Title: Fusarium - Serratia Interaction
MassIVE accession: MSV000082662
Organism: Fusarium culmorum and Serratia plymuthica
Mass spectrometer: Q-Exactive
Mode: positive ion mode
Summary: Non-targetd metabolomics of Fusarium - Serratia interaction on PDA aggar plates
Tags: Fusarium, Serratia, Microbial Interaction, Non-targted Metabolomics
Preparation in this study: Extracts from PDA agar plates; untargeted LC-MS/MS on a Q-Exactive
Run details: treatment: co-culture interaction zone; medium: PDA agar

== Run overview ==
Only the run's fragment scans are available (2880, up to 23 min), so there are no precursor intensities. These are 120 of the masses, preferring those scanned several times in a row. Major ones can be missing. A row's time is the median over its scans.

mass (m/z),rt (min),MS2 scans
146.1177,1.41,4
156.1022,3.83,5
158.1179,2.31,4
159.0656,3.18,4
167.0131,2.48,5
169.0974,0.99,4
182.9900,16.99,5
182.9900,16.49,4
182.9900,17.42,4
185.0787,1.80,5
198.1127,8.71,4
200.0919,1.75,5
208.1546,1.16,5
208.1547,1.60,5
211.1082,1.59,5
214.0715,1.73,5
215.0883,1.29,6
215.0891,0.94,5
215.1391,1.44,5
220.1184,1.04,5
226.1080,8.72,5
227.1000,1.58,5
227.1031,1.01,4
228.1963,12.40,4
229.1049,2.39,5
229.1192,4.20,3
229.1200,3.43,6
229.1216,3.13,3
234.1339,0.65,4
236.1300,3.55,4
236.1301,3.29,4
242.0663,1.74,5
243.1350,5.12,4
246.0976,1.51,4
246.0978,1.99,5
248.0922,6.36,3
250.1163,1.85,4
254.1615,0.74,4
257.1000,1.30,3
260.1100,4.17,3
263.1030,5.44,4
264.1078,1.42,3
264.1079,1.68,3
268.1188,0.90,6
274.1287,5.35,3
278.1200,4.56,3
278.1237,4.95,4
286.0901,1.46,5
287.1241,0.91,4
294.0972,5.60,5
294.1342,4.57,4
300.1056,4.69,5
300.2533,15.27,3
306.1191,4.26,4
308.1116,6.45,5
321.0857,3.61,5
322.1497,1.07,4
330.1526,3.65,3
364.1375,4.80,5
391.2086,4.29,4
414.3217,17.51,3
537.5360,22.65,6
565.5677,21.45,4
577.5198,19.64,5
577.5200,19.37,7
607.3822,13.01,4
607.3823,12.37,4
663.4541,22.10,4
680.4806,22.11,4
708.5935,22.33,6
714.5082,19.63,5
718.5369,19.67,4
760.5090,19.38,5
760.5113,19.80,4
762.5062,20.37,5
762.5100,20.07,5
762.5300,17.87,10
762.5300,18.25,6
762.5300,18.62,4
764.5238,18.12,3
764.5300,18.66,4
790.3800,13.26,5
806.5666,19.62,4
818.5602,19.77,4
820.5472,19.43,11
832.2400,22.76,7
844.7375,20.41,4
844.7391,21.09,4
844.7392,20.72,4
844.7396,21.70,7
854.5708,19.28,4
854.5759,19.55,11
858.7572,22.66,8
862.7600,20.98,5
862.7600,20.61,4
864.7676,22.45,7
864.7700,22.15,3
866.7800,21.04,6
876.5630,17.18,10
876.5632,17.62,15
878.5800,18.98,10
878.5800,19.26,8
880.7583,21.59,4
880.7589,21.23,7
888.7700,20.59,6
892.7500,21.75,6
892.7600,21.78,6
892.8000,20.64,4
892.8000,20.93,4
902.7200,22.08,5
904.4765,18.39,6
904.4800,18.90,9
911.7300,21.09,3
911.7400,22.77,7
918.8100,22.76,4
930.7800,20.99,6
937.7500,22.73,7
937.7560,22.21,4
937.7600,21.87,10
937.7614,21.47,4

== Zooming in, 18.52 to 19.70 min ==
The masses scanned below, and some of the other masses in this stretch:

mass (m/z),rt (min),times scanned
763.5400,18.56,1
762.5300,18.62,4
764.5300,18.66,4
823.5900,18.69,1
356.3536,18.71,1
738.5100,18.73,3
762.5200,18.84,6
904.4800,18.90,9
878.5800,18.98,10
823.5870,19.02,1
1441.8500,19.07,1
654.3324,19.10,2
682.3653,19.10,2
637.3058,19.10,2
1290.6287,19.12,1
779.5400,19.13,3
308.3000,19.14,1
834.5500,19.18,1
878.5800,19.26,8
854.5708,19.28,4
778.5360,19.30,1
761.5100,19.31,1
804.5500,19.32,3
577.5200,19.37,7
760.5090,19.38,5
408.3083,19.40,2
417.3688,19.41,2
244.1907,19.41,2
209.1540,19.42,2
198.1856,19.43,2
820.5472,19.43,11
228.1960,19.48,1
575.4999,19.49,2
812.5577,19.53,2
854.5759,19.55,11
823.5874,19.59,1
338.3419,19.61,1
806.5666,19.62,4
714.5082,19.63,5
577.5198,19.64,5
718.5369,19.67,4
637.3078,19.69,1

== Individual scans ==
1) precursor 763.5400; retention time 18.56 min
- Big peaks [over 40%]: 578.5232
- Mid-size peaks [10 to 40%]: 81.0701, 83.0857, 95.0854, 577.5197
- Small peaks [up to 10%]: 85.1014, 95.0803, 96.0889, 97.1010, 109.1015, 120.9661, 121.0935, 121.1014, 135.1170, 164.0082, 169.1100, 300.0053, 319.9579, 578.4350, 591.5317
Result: By mass alone: 121.1014 C9H13+, 109.1015 C8H13+, 95.0854 C7H11+, 83.0857 C6H11+, 81.0701 C6H9+.

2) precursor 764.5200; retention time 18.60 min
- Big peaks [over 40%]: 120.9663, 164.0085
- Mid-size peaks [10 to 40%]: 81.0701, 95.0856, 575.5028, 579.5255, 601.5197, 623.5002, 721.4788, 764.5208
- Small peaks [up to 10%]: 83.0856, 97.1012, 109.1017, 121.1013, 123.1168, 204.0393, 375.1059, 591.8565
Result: Precursor loses C2H8NO4P to 623.5002. By mass alone: 123.1168 C9H15+, 121.1013 C9H13+, 109.1017 C8H13+, 97.1012 C7H13+, 95.0856 C7H11+, 81.0701 C6H9+.

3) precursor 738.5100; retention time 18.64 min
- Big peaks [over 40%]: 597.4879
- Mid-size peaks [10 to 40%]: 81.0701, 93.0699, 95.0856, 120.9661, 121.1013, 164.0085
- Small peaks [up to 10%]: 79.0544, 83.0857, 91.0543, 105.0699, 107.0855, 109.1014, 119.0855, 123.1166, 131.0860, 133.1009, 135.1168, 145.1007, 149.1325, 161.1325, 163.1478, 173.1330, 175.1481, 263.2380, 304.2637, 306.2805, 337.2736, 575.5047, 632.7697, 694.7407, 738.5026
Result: Likely the lipid PE 34:2 (C39H74NO8P, [M+Na]+). This ion alone may not settle the call.
Peak assignments:
79.0544: C6H7+
81.0701: C6H9+
91.0543: C7H7+
93.0699: C7H9+
95.0856: C7H11+
105.0699: C8H9+
107.0855: C8H11+
109.1014: C8H13+
119.0855: C9H11+
121.1013: C9H13+
123.1166: C9H15+
133.1009: C10H13+
135.1168: C10H15+
164.0085: C2H8NNaO4P+
738.5026: precursor

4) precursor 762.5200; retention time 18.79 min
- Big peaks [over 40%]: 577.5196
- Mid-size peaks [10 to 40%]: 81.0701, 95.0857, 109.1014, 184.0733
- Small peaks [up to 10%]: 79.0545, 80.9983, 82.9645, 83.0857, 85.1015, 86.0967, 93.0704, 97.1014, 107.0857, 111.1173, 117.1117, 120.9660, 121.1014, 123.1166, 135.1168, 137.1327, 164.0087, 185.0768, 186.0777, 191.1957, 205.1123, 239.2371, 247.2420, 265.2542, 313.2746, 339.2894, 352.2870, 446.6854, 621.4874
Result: By mass alone: 121.1014 C9H13+, 109.1014 C8H13+, 97.1014 C7H13+, 95.0857 C7H11+, 83.0857 C6H11+, 81.0701 C6H9+.

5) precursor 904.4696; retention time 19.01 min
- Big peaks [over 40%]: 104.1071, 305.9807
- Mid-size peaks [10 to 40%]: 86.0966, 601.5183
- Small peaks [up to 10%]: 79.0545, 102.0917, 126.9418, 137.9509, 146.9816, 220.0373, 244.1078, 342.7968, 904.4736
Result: By mass alone: 104.1071 C5H14NO+, 86.0966 C5H12N+. Commonly read as 104.1071 (choline), though other structures fit.

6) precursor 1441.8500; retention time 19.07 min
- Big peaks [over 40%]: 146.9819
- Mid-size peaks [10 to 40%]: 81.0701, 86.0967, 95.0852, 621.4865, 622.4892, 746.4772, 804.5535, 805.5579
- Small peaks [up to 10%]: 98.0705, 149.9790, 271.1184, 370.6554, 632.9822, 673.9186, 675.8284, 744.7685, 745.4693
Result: By mass alone: 95.0852 C7H11+, 86.0967 C5H12N+, 81.0701 C6H9+. Commonly read as 86.0967 (leucine or isoleucine immonium), though other structures fit.

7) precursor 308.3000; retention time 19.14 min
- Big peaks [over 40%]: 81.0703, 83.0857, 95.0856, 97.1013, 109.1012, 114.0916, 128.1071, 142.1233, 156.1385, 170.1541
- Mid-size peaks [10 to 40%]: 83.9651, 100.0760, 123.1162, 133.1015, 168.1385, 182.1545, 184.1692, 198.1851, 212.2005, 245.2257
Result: By mass alone: 97.1013 C7H13+, 95.0856 C7H11+, 83.0857 C6H11+, 81.0703 C6H9+.

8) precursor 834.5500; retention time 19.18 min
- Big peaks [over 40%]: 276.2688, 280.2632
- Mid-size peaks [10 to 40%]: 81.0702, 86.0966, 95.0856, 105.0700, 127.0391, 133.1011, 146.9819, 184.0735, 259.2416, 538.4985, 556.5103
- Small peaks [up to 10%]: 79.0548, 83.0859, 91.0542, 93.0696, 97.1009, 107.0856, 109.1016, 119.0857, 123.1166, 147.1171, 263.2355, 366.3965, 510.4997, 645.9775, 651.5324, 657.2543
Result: By mass alone: 147.1171 C11H15+, 133.1011 C10H13+, 119.0857 C9H11+, 109.1016 C8H13+, 107.0856 C8H11+, 105.0700 C8H9+, 97.1009 C7H13+, 95.0856 C7H11+, 93.0696 C7H9+, 91.0542 C7H7+, 86.0966 C5H12N+, 83.0859 C6H11+, 81.0702 C6H9+.

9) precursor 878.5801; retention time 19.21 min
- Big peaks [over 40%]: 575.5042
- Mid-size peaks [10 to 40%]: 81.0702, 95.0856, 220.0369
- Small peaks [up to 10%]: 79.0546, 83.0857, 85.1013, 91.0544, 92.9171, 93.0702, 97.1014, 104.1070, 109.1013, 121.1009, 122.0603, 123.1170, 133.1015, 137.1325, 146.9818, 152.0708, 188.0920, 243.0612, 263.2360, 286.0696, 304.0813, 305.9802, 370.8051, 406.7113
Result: [M+H]+ of C45H84NO13P; a weak lead is CCCCCC=CCC=CCCCCCCCC(=O)OC(COC(=O)CCCCCCCCCCCCCCC)COP(=O)(O)OCCNCC1(O)OCC(O)C(O)C1O or something close to it. Class: Glycerophospholipids.
Peak assignments:
81.0702: C6H9+
95.0856: C7H11+
109.1013: C8H13+
123.1170: C9H15+
188.0920: C8H14NO4+
220.0369: C7H11NO5P+
575.5042: C37H67O4+

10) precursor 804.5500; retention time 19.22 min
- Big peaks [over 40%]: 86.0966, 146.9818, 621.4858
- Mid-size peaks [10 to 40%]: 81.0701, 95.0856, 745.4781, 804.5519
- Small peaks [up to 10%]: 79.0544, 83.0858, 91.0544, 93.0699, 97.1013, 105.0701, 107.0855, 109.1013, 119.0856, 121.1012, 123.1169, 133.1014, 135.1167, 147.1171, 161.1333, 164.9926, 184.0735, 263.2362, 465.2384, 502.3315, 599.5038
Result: A weak lead: PC 36:4, C44H80NO8P, [M+Na]+.
Peak assignments:
81.0701: C6H9+
86.0966: C5H12N+
93.0699: C7H9+
95.0856: C7H11+
109.1013: C8H13+
146.9818: C2H5NaO4P+
745.4781: C41H71NaO8P+ loss of C3H9N
804.5519: precursor

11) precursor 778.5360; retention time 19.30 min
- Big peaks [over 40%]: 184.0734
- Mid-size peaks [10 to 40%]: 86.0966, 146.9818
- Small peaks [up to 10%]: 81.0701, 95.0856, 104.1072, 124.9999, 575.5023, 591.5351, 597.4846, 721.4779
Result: C44H77NO8P+; most likely C44H76NO8P as [M+H]+. No structure assigned. Class: Glycerophospholipids.
Peak assignments:
86.0966: C5H12N+
124.9999: C2H6O4P+
184.0734: C5H15NO4P+
721.4779: C41H70O8P+ loss of C3H7N

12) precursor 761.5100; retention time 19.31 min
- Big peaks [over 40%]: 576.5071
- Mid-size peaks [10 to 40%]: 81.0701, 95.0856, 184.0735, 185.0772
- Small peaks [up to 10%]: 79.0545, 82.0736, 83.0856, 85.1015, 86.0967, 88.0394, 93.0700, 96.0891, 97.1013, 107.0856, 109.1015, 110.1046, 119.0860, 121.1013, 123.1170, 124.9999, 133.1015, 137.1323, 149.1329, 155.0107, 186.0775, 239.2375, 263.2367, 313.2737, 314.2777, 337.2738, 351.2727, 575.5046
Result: A weak lead: PS 34:2, C40H74NO10P, [M+H]+. What was isolated is the M+1 isotope of that ion.

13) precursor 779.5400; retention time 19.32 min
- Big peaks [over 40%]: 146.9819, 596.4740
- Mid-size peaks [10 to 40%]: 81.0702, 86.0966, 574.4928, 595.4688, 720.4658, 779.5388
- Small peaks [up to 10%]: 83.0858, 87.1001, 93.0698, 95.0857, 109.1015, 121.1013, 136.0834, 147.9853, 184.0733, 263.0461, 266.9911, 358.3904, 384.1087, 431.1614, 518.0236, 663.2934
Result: A weak lead: PC 34:3, C42H78NO8P, [M+Na]+. What was isolated is the M+1 isotope of that ion.

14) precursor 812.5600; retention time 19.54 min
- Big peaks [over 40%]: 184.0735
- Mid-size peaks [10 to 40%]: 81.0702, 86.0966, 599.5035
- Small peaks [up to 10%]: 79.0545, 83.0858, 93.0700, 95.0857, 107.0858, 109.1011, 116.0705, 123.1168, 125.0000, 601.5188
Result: By mass alone: 116.0705 C5H10NO2+, 95.0857 C7H11+, 86.0966 C5H12N+, 81.0702 C6H9+.

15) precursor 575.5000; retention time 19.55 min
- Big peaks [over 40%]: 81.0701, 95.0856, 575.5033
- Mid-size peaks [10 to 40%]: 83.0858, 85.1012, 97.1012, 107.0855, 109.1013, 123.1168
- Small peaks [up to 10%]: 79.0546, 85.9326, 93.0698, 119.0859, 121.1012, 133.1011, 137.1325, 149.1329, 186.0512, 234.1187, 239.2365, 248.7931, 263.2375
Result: By mass alone: 149.1329 C11H17+, 137.1325 C10H17+, 133.1011 C10H13+, 123.1168 C9H15+, 121.1012 C9H13+, 119.0859 C9H11+, 109.1013 C8H13+, 107.0855 C8H11+, 97.1012 C7H13+, 95.0856 C7H11+, 93.0698 C7H9+, 85.1012 C6H13+, 83.0858 C6H11+, 81.0701 C6H9+, 79.0546 C6H7+. Ranked ion formulas (unconfirmed): C32H67N2O6+, score 0.36; C37H67O4+, score 0.15.

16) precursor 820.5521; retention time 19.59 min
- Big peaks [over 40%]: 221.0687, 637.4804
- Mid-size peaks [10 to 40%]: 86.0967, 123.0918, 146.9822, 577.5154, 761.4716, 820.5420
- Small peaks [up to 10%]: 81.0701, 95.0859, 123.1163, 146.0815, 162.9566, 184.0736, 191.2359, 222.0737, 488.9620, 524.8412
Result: A weak lead: PC 36:4;O, C44H80NO9P, [M+Na]+.
Peak assignments:
81.0701: C6H9+
86.0967: C5H12N+
95.0859: C7H11+
123.1163: C9H15+
146.0815: C6H12NO3+
146.9822: C2H5NaO4P+
761.4716: C41H71NaO9P+ loss of C3H9N
820.5420: precursor

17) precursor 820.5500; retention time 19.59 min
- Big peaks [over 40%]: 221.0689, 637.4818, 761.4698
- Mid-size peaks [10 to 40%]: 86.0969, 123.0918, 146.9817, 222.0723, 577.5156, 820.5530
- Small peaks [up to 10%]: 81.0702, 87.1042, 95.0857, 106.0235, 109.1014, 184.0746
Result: A weak lead: PC 36:4;O, C44H80NO9P, [M+Na]+.
Peak assignments:
81.0702: C6H9+
86.0969: C5H12N+
95.0857: C7H11+
146.9817: C2H5NaO4P+
761.4698: C41H71NaO9P+ loss of C3H9N
820.5530: precursor

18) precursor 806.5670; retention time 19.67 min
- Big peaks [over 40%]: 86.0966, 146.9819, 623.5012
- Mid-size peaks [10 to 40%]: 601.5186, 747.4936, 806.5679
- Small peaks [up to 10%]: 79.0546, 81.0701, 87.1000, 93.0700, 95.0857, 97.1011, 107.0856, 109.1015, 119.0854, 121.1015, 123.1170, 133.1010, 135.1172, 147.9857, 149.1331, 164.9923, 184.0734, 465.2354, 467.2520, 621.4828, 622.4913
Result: C44H82NNaO8P+; most likely C44H82NO8P as [M+Na]+. No structure assigned. Class: Glycerophospholipids.
Peak assignments:
81.0701: C6H9+
86.0966: C5H12N+
95.0857: C7H11+
146.9819: C2H5NaO4P+
747.4936: C41H73NaO8P+ loss of C3H9N
806.5679: precursor

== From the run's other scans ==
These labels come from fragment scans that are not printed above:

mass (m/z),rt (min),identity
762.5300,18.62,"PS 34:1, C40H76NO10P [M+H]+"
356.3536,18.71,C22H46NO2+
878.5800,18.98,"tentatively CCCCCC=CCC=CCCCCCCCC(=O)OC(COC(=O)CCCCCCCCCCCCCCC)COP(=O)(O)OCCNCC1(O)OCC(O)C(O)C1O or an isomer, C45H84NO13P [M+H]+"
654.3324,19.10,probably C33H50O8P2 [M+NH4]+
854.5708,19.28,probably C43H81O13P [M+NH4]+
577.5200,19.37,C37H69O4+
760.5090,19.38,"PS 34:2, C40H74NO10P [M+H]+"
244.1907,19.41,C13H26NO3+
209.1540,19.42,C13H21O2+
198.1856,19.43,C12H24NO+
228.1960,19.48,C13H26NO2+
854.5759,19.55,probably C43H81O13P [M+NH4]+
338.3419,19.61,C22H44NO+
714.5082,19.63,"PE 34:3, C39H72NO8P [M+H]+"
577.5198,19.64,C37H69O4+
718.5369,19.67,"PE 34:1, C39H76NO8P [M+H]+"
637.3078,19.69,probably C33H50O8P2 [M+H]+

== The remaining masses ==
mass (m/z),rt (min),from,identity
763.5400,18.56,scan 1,not assigned
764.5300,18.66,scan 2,not assigned
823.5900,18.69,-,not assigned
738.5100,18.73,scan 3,"likely PE 34:2, C39H74NO8P [M+Na]+"
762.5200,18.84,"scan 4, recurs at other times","not assigned (perhaps background, or a peak's tail)"
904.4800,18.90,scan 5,not assigned
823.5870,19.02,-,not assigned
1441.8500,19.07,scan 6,not assigned
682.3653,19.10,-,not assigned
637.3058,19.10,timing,probably [M+H]+ of the molecule that gives 654.3324 (C33H50O8P2)
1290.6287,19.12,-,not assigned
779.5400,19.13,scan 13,perhaps an isotope peak of C42H78NNaO8P+
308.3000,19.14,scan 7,not assigned
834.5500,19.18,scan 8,not assigned
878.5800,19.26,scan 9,"tentatively CCCCCC=CCC=CCCCCCCCC(=O)OC(COC(=O)CCCCCCCCCCCCCCC)COP(=O)(O)OCCNCC1(O)OCC(O)C(O)C1O or an isomer, C45H84NO13P [M+H]+"
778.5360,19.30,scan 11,probably C44H76NO8P [M+H]+
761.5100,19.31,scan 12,perhaps an isotope peak of C40H75NO10P+
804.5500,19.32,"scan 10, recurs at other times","tentatively PC 36:4, C44H80NO8P [M+Na]+ (perhaps background, or a peak's tail)"
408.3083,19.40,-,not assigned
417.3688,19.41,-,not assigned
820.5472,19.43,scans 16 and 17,"tentatively PC 36:4;O, C44H80NO9P [M+Na]+"
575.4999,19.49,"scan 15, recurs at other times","not assigned (perhaps background, or a peak's tail)"
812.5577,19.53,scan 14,not assigned
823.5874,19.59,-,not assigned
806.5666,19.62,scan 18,probably C44H82NO8P [M+Na]+

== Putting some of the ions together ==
- At 19.10 min, 2 masses probably come from one molecule, C33H50O8P2: 654.3324 [M+NH4]+ and 637.3058 [M+H]+.